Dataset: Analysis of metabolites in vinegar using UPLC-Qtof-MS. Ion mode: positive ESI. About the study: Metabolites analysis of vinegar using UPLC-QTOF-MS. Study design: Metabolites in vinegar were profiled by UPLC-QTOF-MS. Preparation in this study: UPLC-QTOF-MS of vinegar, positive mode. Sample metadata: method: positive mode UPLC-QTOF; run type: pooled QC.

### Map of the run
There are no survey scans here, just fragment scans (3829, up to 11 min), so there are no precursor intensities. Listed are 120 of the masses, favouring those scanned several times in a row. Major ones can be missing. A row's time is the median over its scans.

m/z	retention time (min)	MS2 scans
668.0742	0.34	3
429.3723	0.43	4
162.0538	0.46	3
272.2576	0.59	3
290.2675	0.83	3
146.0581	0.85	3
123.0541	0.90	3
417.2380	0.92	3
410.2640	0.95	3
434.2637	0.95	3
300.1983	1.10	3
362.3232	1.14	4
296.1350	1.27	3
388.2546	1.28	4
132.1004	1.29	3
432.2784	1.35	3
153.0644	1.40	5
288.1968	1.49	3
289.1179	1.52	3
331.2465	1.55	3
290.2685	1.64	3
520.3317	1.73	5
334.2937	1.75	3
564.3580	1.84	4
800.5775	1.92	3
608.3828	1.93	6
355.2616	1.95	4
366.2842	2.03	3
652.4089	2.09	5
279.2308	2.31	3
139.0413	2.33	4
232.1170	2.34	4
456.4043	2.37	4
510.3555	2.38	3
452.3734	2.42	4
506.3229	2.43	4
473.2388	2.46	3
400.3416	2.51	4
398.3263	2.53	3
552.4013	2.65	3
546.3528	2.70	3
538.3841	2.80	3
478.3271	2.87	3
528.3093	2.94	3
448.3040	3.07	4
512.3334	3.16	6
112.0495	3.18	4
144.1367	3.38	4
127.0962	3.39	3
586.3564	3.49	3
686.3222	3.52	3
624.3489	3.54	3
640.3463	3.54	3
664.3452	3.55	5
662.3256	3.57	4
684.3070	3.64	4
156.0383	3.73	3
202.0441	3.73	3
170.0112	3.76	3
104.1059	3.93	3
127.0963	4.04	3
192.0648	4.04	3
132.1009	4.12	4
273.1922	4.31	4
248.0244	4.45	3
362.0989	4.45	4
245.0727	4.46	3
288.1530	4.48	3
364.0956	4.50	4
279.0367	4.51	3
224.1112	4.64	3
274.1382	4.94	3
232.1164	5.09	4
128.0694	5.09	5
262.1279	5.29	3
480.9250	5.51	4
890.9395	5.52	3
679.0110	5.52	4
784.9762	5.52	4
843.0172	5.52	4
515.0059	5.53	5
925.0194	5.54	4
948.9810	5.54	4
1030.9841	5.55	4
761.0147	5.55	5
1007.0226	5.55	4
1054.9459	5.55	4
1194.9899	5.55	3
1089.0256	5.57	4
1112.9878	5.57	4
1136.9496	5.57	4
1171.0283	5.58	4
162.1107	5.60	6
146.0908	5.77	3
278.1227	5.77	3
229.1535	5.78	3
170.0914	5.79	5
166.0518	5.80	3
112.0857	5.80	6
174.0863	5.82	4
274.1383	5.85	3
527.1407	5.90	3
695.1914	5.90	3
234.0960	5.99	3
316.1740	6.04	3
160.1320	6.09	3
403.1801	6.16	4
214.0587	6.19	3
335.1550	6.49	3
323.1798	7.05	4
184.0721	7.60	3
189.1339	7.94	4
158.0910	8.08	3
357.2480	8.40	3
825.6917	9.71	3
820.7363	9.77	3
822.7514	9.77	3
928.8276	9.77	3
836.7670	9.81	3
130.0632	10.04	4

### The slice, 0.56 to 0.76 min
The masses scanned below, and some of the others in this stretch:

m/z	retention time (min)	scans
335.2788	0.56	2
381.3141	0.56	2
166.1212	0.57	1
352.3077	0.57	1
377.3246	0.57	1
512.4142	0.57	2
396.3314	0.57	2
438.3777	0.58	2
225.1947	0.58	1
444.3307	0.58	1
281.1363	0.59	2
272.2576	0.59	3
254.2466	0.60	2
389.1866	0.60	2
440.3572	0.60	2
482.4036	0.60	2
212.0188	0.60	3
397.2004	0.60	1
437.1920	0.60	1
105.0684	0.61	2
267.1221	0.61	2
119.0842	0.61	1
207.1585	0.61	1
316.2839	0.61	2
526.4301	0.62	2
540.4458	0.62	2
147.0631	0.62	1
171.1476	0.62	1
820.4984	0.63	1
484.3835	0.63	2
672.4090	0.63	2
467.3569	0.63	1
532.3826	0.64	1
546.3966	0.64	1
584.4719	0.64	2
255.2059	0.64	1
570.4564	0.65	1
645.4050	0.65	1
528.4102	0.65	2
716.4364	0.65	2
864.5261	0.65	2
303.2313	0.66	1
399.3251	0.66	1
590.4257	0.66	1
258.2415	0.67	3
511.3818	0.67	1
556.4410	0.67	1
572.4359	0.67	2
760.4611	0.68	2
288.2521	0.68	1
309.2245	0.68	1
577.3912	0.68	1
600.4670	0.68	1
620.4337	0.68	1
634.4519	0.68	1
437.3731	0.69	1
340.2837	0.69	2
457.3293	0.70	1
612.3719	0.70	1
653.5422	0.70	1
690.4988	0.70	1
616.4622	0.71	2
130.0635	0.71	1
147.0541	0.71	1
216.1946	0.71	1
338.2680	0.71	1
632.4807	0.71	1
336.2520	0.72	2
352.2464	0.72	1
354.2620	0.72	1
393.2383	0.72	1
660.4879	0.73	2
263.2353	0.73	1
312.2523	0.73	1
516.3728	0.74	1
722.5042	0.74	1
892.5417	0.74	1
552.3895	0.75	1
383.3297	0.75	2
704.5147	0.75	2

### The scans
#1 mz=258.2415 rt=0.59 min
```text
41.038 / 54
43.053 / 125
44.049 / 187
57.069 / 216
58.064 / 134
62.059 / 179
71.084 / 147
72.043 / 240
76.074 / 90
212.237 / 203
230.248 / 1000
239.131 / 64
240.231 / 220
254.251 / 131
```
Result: C15H32NO2+; most likely C15H31NO2 as [M+H]+. No structure assigned. Estimated probability 0.89.
Fragment ions:
240.231: C15H30NO+
230.248: C14H32NO+
212.237: C14H30N+
76.074: C3H10NO+
72.043: C3H6NO+
71.084: C5H11+
62.059: C2H8NO+
58.064: C3H8N+
57.069: C4H9+
44.049: C2H6N+
43.053: C3H7+
41.038: C3H5+
Candidates for C15H31NO2 [M+H]+, with the chance of each:
0.20 CCCCCCCCCCCCN(C=O)CCO (in silico)
0.80 something else

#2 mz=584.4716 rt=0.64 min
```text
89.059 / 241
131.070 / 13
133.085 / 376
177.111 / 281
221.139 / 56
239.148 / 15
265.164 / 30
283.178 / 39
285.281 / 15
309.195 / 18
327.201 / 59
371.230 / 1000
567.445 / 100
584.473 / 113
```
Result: C30H66NO9+; most likely C30H62O9 as [M+NH4]+. No structure assigned. Estimated probability 0.81.
Fragment ions:
584.473: C30H66NO9+ precursor
567.445: C30H63O9+
371.230: C16H35O9+
327.201: C14H31O8+
221.139: C10H21O5+
177.111: C8H17O4+
133.085: C6H13O3+
89.059: C4H9O2+
Candidates for C30H62O9 [M+NH4]+, with the chance of each:
0.43 CCCCCCCCCCCCCCOCCOCCOCCOCCOCCOCCOCCOCCO
0.05 CCCCCCCCCCCCC(C)OCCOCCOCCOCCOCCOCCOCCOCCO (in silico)
0.52 something else

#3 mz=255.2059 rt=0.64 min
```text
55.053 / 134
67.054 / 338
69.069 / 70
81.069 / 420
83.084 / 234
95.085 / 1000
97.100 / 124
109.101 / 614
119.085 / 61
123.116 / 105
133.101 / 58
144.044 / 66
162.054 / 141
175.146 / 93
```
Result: Ion formula probably C14H27N2O2+. Estimated probability 0.84.
Fragment ions:
175.146: C13H19+
133.101: C10H13+
123.116: C9H15+
119.085: C9H11+
109.101: C8H13+
97.100: C7H13+
95.085: C7H11+
83.084: C6H11+
81.069: C6H9+
69.069: C5H9+
67.054: C5H7+
55.053: C4H7+

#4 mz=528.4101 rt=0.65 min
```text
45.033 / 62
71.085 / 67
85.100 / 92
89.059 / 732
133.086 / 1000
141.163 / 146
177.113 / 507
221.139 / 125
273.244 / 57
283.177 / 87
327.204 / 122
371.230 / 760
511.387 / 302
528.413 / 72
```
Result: C26H58NO9+; most likely C26H54O9 as [M+NH4]+. No structure assigned. Estimated probability 0.95. Likely class: Organooxygen compounds.
Fragment ions:
528.413: C26H58NO9+ precursor
511.387: C26H55O9+
371.230: C16H35O9+
327.204: C14H31O8+
221.139: C10H21O5+
177.113: C8H17O4+
141.163: C10H21+
133.086: C6H13O3+
89.059: C4H9O2+
85.100: C6H13+
71.085: C5H11+
45.033: C2H5O+
Candidates for C26H54O9 [M+NH4]+, with the chance of each:
0.12 CCCCCCCCCCOCCOCCOCCOCCOCCOCCOCCOCCO
0.07 CCCCCCC(CCC)OCCOCCOCCOCCOCCOCCOCCOCCO
0.04 CCCCCCCCC(C)OCCOCCOCCOCCOCCOCCOCCOCCO (in silico)
0.77 something else

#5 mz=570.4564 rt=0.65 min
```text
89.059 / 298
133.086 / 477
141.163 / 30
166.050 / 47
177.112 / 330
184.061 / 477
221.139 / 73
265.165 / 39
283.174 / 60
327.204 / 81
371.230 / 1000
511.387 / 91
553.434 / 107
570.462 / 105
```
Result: Composition C29H64NO9+; not identified further. Estimated probability 0.96.
Fragment ions:
570.462: C29H64NO9+ precursor
553.434: C29H61O9+
511.387: C26H55O9+
371.230: C16H35O9+
327.204: C14H31O8+
283.174: C12H27O7+
221.139: C10H21O5+
184.061: C8H10NO4+
177.112: C8H17O4+
166.050: C8H8NO3+
133.086: C6H13O3+
89.059: C4H9O2+

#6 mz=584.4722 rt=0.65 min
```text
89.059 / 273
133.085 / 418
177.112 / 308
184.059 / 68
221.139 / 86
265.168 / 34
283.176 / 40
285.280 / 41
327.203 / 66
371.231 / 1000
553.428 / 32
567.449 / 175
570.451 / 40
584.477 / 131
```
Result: C30H66NO9+; most likely C30H62O9 as [M+NH4]+. No structure assigned. Estimated probability 0.81.
Fragment ions:
584.477: C30H66NO9+ precursor
567.449: C30H63O9+
327.203: C14H31O8+
285.280: C18H37O2+
221.139: C10H21O5+
184.059: C8H10NO4+
177.112: C8H17O4+
133.085: C6H13O3+
89.059: C4H9O2+
Candidates for C30H62O9 [M+NH4]+, with the chance of each:
0.43 CCCCCCCCCCCCCCOCCOCCOCCOCCOCCOCCOCCOCCO
0.05 CCCCCCCCCCCCC(C)OCCOCCOCCOCCOCCOCCOCCOCCO (in silico)
0.52 something else

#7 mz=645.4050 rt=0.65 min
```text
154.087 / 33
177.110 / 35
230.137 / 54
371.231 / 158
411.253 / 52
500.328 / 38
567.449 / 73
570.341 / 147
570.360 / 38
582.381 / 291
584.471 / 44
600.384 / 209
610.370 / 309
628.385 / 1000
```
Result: Neutral losses: H2O + NH3 to 610.370, CH3NO to 600.384. Formula: undetermined. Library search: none.

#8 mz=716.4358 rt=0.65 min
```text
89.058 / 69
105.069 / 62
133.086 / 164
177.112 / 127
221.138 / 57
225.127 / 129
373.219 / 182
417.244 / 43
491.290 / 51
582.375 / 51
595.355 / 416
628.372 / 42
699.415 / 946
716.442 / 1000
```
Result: Neutral losses: NH3 to 699.415. Low-mass fragments fit 89.058 C4H9O2+. Candidate ion formulas, none certain: C40H62NO10+ 0.09. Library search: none.

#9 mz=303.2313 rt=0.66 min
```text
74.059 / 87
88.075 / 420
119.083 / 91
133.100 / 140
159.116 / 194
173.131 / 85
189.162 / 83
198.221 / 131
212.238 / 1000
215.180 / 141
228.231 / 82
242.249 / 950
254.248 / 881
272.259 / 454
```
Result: Low-mass fragments fit 88.075 C4H10NO+, 74.059 C3H8NO+. Formula: undetermined. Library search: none.

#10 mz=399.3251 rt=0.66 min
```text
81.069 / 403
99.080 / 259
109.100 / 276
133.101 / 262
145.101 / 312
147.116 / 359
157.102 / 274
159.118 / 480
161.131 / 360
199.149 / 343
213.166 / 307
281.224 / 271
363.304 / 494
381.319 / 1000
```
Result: Composition C27H43O2+; not identified further. Estimated probability 1.00. Likely class: Steroids and steroid derivatives.
Fragment ions:
363.304: C27H39+
281.224: C21H29+
199.149: C15H19+
161.131: C12H17+
159.118: C12H15+
157.102: C12H13+
147.116: C11H15+
145.101: C11H13+
133.101: C10H13+
109.100: C8H13+
99.080: C6H11O+
81.069: C6H9+

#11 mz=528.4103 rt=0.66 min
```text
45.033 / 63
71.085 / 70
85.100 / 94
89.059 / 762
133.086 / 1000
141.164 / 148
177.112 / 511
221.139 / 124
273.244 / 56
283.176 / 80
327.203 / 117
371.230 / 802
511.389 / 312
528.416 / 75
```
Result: C26H58NO9+; most likely C26H54O9 as [M+NH4]+. No structure assigned. Estimated probability 0.95.
Fragment ions:
327.203: C14H31O8+
221.139: C10H21O5+
177.112: C8H17O4+
141.164: C10H21+
133.086: C6H13O3+
89.059: C4H9O2+
85.100: C6H13+
71.085: C5H11+
45.033: C2H5O+
Candidates for C26H54O9 [M+NH4]+, with the chance of each:
0.12 CCCCCCCCCCOCCOCCOCCOCCOCCOCCOCCOCCO
0.07 CCCCCCC(CCC)OCCOCCOCCOCCOCCOCCOCCOCCO
0.04 CCCCCCCCC(C)OCCOCCOCCOCCOCCOCCOCCOCCO (in silico)
0.77 something else

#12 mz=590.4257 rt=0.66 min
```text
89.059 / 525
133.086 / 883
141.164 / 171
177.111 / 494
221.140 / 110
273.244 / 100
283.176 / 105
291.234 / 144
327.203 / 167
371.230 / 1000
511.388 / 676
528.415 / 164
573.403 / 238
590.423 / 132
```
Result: Ion formula probably C31H60NO9+. Estimated probability 0.58.
Fragment ions:
590.423: C31H60NO9+ precursor
573.403: C31H57O9+
511.388: C26H55O9+
291.234: C19H31O2+
141.164: C10H21+

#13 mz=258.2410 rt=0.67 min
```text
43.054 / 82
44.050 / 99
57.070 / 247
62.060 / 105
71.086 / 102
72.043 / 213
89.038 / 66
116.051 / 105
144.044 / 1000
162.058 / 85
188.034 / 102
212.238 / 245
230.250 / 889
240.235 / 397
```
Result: Ion formula probably C15H32NO2+.

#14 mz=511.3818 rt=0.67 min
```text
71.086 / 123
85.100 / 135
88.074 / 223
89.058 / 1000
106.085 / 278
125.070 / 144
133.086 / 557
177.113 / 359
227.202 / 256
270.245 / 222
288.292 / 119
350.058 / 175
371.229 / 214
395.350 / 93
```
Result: Appears at about the same time as scan 4, and the two masses fit one molecule, C26H54O9, as [M+NH4]+ there and [M+H]+ here. The ion is then C26H55O9+.
Fragment ions:
395.350: C25H47O3+
371.229: C16H35O9+
227.202: C14H27O2+
177.113: C8H17O4+
133.086: C6H13O3+
89.058: C4H9O2+
85.100: C6H13+
71.086: C5H11+
Candidates for C26H54O9 [M+H]+, with the chance of each:
0.39 CCCCCCCCCCOCCOCCOCCOCCOCCOCCOCCOCCO
0.61 something else

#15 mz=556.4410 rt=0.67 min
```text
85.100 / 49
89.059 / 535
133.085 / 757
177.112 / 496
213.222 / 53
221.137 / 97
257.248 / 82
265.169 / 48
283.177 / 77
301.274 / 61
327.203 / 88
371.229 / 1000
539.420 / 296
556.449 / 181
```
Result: [M+NH4]+ of C28H58O9; a weak lead is Octaethylene glycol monododecyl ether, CCCCCCCCCCCCOCCOCCOCCOCCOCCOCCOCCOCCO or something close to it. Estimated probability 0.50. Likely class: Organooxygen compounds.
Fragment ions:
371.229: C16H35O9+
327.203: C14H31O8+
301.274: C18H37O3+
257.248: C16H33O2+
221.137: C10H21O5+
213.222: C14H29O+
177.112: C8H17O4+
133.085: C6H13O3+
89.059: C4H9O2+
85.100: C6H13+

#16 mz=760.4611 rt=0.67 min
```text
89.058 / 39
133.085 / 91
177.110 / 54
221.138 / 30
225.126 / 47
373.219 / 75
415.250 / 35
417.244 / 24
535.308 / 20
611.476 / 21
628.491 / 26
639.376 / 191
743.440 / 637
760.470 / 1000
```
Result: Neutral losses: NH3 to 743.440. Low-mass fragments fit 89.058 C4H9O2+. Formula: undetermined. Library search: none.

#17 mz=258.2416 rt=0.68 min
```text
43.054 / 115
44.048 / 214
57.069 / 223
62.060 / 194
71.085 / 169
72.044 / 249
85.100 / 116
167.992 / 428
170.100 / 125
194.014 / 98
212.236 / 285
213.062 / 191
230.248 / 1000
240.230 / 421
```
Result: Composition C15H32NO2+; not identified further. Estimated probability 0.93.
Fragment ions:
240.230: C15H30NO+
230.248: C14H32NO+
212.236: C14H30N+
85.100: C6H13+
72.044: C3H6NO+
71.085: C5H11+
62.060: C2H8NO+
57.069: C4H9+
44.048: C2H6N+
43.054: C3H7+

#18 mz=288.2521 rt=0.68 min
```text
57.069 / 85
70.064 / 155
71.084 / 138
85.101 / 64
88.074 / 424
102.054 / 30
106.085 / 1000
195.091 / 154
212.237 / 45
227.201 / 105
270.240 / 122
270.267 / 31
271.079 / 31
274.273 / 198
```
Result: Level 3: C16H33NO3 | [M+H]+ | Lauryl diethanolamide or isomer | CCCCCCCCCCCC(=O)N(CCO)CCO Branching and double-bond position are not determined by this spectrum. Compound class: Lipids and lipid-like molecules > Fatty Acyls.
Fragment ions:
270.240: C16H32NO2+
227.201: C14H27O2+
106.085: C4H12NO2+
88.074: C4H10NO+
85.101: C6H13+
71.084: C5H11+
70.064: C4H8N+
57.069: C4H9+

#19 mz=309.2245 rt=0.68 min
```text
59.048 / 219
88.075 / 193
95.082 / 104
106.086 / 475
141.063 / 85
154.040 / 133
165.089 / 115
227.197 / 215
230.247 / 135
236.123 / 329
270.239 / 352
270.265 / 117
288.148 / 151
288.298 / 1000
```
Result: Low-mass fragments fit 106.086 C4H12NO2+, 88.075 C4H10NO+, 59.048 C3H7O+. Formula: undetermined. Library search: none.

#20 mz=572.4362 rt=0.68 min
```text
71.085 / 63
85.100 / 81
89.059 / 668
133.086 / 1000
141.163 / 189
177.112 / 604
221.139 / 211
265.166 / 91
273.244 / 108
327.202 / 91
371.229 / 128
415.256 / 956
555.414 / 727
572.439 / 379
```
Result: [M+NH4]+ of C28H58O10; a weak lead is CCCCCCCCCCOCCOCCOCCOCCOCCOCCOCCOCCOCCO or something close to it. Estimated probability 0.51.
Fragment ions:
572.439: C28H62NO10+ precursor
555.414: C28H59O10+
415.256: C18H39O10+
371.229: C16H35O9+
327.202: C14H31O8+
221.139: C10H21O5+
177.112: C8H17O4+
141.163: C10H21+
133.086: C6H13O3+
89.059: C4H9O2+
85.100: C6H13+
71.085: C5H11+
Candidates for C28H58O10 [M+NH4]+, with the chance of each:
0.38 CCCCCCCCCCOCCOCCOCCOCCOCCOCCOCCOCCOCCO
0.62 something else

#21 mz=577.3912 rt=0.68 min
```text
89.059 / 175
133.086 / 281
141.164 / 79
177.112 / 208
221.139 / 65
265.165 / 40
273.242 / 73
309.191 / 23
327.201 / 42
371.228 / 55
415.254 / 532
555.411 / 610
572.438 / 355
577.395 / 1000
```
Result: Appears at about the same time as scan 20, and the two masses fit one molecule, C28H58O10, as [M+NH4]+ there and [M+Na]+ here. That would make the ion C28H58NaO10+.
Fragment ions:
577.395: C28H58NaO10+ precursor
415.254: C18H39O10+
371.228: C16H35O9+
327.201: C14H31O8+
273.242: C16H33O3+
265.165: C12H25O6+
221.139: C10H21O5+
177.112: C8H17O4+
141.164: C10H21+
133.086: C6H13O3+
89.059: C4H9O2+

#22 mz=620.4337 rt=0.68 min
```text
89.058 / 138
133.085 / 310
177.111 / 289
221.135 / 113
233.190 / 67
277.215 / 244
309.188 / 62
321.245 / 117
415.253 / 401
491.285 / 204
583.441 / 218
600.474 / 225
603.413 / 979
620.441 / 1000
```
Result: C32H62NO10+; most likely C32H58O10 as [M+NH4]+. No structure assigned. Estimated probability 0.74.
Fragment ions:
620.441: C32H62NO10+ precursor
603.413: C32H59O10+
491.285: C24H43O10+
415.253: C18H39O10+
309.188: C14H29O7+
277.215: C18H29O2+
233.190: C16H25O+
221.135: C10H21O5+
177.111: C8H17O4+
133.085: C6H13O3+
89.058: C4H9O2+
Candidates for C32H58O10 [M+NH4]+, with the chance of each:
0.39 CCCCCCCCc1ccc(OCCOCCOCCOCCOCCOCCOCCOCCOCCO)cc1
0.61 something else

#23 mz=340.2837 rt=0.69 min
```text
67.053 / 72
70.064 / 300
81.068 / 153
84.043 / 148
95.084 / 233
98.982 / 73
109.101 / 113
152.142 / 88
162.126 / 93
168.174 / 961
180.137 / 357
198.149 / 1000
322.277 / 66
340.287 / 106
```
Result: Composition C20H38NO3+; not identified further. Estimated probability 0.99.
Fragment ions:
340.287: C20H38NO3+ precursor
198.149: C11H20NO2+
180.137: C11H18NO+
168.174: C11H22N+
162.126: C11H16N+
152.142: C10H18N+
109.101: C8H13+
95.084: C7H11+
84.043: C4H6NO+
81.068: C6H9+
70.064: C4H8N+
67.053: C5H7+

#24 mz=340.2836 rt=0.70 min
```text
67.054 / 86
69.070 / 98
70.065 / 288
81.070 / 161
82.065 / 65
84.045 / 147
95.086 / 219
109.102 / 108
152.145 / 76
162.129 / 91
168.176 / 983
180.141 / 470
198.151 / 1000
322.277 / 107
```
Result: Composition C20H38NO3+; not identified further.

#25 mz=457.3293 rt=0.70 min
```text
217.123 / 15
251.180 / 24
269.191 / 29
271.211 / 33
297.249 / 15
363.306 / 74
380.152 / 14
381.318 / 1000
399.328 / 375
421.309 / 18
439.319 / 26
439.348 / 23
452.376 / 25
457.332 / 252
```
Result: Candidate ion formulas, none certain: C26H49O4S+ 0.13. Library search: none.

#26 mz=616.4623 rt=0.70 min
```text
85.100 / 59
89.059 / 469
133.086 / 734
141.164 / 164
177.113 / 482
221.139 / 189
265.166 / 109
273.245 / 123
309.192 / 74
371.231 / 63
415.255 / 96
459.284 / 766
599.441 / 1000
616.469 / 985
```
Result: Neutral losses: NH3 to 599.441. Low-mass fragments fit 141.164 C10H21+, 89.059 C4H9O2+, 85.100 C6H13+. Often a marker: 89.059 (polyethylene glycol unit); isomers are possible. Formula: undetermined. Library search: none.

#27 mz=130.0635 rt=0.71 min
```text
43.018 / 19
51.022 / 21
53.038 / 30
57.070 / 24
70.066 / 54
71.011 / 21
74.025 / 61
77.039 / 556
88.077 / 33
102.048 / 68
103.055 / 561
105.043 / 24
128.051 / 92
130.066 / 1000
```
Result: Composition C9H8N+; not identified further. Estimated probability 1.00.
Fragment ions:
130.066: C9H8N+ precursor
103.055: C8H7+
77.039: C6H5+
53.038: C4H5+

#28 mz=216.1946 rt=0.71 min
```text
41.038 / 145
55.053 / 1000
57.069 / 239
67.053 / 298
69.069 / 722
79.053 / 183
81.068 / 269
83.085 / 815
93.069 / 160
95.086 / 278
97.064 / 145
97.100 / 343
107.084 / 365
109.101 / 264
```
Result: Candidate ion formulas, none certain: C12H26NO2+ 0.67. If C12H26NO2+: fragments: 109.101 C8H13+, 107.084 C8H11+, 97.100 C7H13+, 97.064 C6H9O+, 95.086 C7H11+, 93.069 C7H9+, 83.085 C6H11+, 81.068 C6H9+, 79.053 C6H7+, 69.069 C5H9+, 67.053 C5H7+, 57.069 C4H9+, 55.053 C4H7+, 41.038 C3H5+. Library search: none.

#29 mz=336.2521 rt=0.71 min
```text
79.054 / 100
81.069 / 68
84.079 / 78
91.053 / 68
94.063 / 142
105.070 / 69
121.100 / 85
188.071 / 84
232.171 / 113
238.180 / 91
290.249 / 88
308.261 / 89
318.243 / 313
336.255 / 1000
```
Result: Composition C20H34NO3+; not identified further. Estimated probability 0.97.
Fragment ions:
336.255: C20H34NO3+ precursor
318.243: C20H32NO2+
308.261: C19H34NO2+
290.249: C19H32NO+
238.180: C14H24NO2+
232.171: C15H22NO+
121.100: C9H13+
105.070: C8H9+
94.063: C6H8N+
91.053: C7H7+
84.079: C5H10N+
81.069: C6H9+
79.054: C6H7+

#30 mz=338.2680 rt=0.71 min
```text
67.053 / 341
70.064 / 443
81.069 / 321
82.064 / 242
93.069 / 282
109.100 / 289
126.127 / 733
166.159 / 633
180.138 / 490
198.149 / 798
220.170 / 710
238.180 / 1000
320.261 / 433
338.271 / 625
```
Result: Composition C20H36NO3+; not identified further. Estimated probability 0.97.
Fragment ions:
338.271: C20H36NO3+ precursor
320.261: C20H34NO2+
238.180: C14H24NO2+
220.170: C14H22NO+
198.149: C11H20NO2+
180.138: C11H18NO+
166.159: C11H20N+
126.127: C8H16N+
109.100: C8H13+
93.069: C7H9+
82.064: C5H8N+
81.069: C6H9+
70.064: C4H8N+
67.053: C5H7+

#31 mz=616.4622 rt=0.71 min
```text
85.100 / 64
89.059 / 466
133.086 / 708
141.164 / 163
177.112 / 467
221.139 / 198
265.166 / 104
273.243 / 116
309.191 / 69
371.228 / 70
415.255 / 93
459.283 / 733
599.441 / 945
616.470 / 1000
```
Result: Neutral losses: NH3 to 599.441. Low-mass fragments fit 141.164 C10H21+, 89.059 C4H9O2+, 85.100 C6H13+. Often a marker: 89.059 (polyethylene glycol unit); isomers are possible. Formula: undetermined. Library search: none.

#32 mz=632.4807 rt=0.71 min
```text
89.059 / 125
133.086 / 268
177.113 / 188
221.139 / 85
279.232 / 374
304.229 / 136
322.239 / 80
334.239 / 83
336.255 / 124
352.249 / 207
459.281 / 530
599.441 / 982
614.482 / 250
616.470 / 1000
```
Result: Low-mass fragments fit 89.059 C4H9O2+. Candidate ion formulas, none certain: C33H66N3O8+ 0.18. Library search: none.

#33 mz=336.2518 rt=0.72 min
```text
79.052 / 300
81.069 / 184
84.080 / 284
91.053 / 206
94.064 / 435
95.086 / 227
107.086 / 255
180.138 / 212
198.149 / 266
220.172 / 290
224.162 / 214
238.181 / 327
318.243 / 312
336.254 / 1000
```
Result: Composition C20H34NO3+; not identified further. Estimated probability 0.99.
Fragment ions:
336.254: C20H34NO3+ precursor
318.243: C20H32NO2+
238.181: C14H24NO2+
224.162: C13H22NO2+
198.149: C11H20NO2+
180.138: C11H18NO+
107.086: C8H11+
95.086: C7H11+
94.064: C6H8N+
91.053: C7H7+
84.080: C5H10N+
81.069: C6H9+
79.052: C6H7+

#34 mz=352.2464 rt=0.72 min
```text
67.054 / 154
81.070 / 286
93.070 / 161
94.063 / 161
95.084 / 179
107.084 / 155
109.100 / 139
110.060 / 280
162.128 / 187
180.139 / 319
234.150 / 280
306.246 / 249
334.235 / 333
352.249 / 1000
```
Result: Composition C20H34NO4+; not identified further. Estimated probability 1.00.
Fragment ions:
352.249: C20H34NO4+ precursor
334.235: C20H32NO3+
234.150: C14H20NO2+
180.139: C11H18NO+
162.128: C11H16N+
110.060: C6H8NO+
109.100: C8H13+
107.084: C8H11+
95.084: C7H11+
93.070: C7H9+
81.070: C6H9+
67.054: C5H7+

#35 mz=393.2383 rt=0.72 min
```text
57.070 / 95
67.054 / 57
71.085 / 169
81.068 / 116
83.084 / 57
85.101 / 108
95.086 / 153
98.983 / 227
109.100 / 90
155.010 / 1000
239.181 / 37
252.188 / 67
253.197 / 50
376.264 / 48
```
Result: Composition C19H38O6P+; not identified further. Estimated probability 1.00. Likely class: Glycerophospholipids.
Fragment ions:
155.010: C3H8O5P+
109.100: C8H13+
98.983: H4O4P+
95.086: C7H11+
85.101: C6H13+
83.084: C6H11+
81.068: C6H9+
71.085: C5H11+
67.054: C5H7+
57.070: C4H9+

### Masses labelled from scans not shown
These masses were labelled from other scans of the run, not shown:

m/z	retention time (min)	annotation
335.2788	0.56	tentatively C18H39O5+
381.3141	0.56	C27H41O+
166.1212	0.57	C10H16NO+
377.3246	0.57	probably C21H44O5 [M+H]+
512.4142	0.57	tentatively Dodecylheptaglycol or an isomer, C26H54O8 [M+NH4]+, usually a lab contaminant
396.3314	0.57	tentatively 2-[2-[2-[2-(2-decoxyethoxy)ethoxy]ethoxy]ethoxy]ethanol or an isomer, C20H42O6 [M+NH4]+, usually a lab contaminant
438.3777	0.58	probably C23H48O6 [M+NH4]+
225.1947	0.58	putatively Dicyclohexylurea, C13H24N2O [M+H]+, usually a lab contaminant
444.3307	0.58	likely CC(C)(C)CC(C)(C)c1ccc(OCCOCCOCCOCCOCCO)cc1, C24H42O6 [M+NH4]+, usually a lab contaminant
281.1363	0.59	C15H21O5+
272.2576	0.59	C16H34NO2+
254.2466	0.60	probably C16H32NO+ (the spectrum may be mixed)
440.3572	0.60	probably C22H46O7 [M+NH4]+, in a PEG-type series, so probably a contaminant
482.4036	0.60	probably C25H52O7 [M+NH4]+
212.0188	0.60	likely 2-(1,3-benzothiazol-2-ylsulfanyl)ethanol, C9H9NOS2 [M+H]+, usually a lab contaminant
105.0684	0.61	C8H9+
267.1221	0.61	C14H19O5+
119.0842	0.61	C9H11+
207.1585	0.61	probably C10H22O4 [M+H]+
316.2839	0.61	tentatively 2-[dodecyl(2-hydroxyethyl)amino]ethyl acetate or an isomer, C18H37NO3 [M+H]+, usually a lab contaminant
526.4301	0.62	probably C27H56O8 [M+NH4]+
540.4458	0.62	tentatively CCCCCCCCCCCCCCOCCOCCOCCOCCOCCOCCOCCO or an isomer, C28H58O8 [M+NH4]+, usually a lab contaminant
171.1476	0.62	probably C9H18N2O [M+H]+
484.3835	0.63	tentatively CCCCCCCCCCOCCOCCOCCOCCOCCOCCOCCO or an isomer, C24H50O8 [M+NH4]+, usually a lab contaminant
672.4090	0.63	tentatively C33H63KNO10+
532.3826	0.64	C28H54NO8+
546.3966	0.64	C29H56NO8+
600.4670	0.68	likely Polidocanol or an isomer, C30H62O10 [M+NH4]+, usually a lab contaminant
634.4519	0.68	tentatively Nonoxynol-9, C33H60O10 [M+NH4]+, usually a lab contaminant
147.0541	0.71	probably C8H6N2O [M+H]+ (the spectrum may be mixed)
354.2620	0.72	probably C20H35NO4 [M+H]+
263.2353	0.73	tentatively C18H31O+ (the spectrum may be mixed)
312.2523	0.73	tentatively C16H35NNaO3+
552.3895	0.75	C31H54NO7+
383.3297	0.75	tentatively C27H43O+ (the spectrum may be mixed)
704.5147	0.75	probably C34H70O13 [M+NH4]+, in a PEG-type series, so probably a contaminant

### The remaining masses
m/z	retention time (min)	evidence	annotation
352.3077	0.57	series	likely a PEG-type polymer or detergent, in a series 44.026 Da apart in neutral mass
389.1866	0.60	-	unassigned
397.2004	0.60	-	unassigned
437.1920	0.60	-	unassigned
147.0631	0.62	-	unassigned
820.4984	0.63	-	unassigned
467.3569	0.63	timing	probably [M+H]+ of the molecule that gives 484.3835 (tentatively CCCCCCCCCCOCCOCCOCCOCCOCCOCCOCCO or an isomer), usually a lab contaminant
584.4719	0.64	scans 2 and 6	probably C30H62O9 [M+NH4]+, in a PEG-type series, so probably a contaminant
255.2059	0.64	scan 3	tentatively C14H27N2O2+
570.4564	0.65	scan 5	C29H64NO9+
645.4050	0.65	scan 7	unassigned
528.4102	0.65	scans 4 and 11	probably C26H54O9 [M+NH4]+, in a PEG-type series, so probably a contaminant
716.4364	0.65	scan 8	unassigned
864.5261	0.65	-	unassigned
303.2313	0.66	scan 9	unassigned
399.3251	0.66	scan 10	C27H43O2+
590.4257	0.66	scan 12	tentatively C31H60NO9+
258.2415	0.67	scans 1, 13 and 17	probably C15H31NO2 [M+H]+
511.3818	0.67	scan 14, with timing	probably [M+H]+ of the molecule that gives 528.4102 (C26H54O9), in a PEG-type series, so probably a contaminant
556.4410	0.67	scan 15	tentatively Octaethylene glycol monododecyl ether or an isomer, C28H58O9 [M+NH4]+, usually a lab contaminant
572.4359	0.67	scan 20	tentatively CCCCCCCCCCOCCOCCOCCOCCOCCOCCOCCOCCOCCO or an isomer, C28H58O10 [M+NH4]+, usually a lab contaminant
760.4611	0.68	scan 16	unassigned
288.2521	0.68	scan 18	tentatively Lauryl diethanolamide or an isomer, C16H33NO3 [M+H]+, usually a lab contaminant
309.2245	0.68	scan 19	unassigned
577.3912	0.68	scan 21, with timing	probably [M+Na]+ of the molecule that gives 572.4359 (tentatively CCCCCCCCCCOCCOCCOCCOCCOCCOCCOCCOCCOCCO or an isomer), usually a lab contaminant
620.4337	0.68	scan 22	probably C32H58O10 [M+NH4]+
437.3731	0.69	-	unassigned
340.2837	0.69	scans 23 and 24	C20H38NO3+
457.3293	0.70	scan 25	unassigned
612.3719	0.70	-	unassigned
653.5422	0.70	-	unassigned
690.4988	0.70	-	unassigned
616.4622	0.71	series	likely a PEG-type polymer or detergent, in a series 44.026 Da apart in neutral mass
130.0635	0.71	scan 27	C9H8N+
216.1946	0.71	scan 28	unassigned
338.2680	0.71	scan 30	C20H36NO3+
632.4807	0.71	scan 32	unassigned
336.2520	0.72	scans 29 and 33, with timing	probably [M+H-H2O]+ of the molecule that gives 354.2620 (C20H35NO4)
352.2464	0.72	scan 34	C20H34NO4+
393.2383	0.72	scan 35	C19H38O6P+
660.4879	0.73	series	likely a PEG-type polymer or detergent, in a series 44.026 Da apart in neutral mass
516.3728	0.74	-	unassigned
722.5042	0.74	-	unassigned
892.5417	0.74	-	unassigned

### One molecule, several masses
- At 0.63 min, 2 masses probably come from one molecule, tentatively CCCCCCCCCCOCCOCCOCCOCCOCCOCCOCCO or an isomer (C24H50O8), usually a lab contaminant: 484.3835 [M+NH4]+ and 467.3569 [M+H]+.
- At 0.65 min, 2 masses probably come from one molecule, C26H54O9, in a PEG-type series, so probably a contaminant: 528.4102 [M+NH4]+ and 511.3818 [M+H]+.
- At 0.67 min, 2 masses probably come from one molecule, tentatively CCCCCCCCCCOCCOCCOCCOCCOCCOCCOCCOCCOCCO or an isomer (C28H58O10), usually a lab contaminant: 572.4359 [M+NH4]+ and 577.3912 [M+Na]+.
- At 0.72 min, 2 masses probably come from one molecule, C20H35NO4: 354.2620 [M+H]+ and 336.2520 [M+H-H2O]+.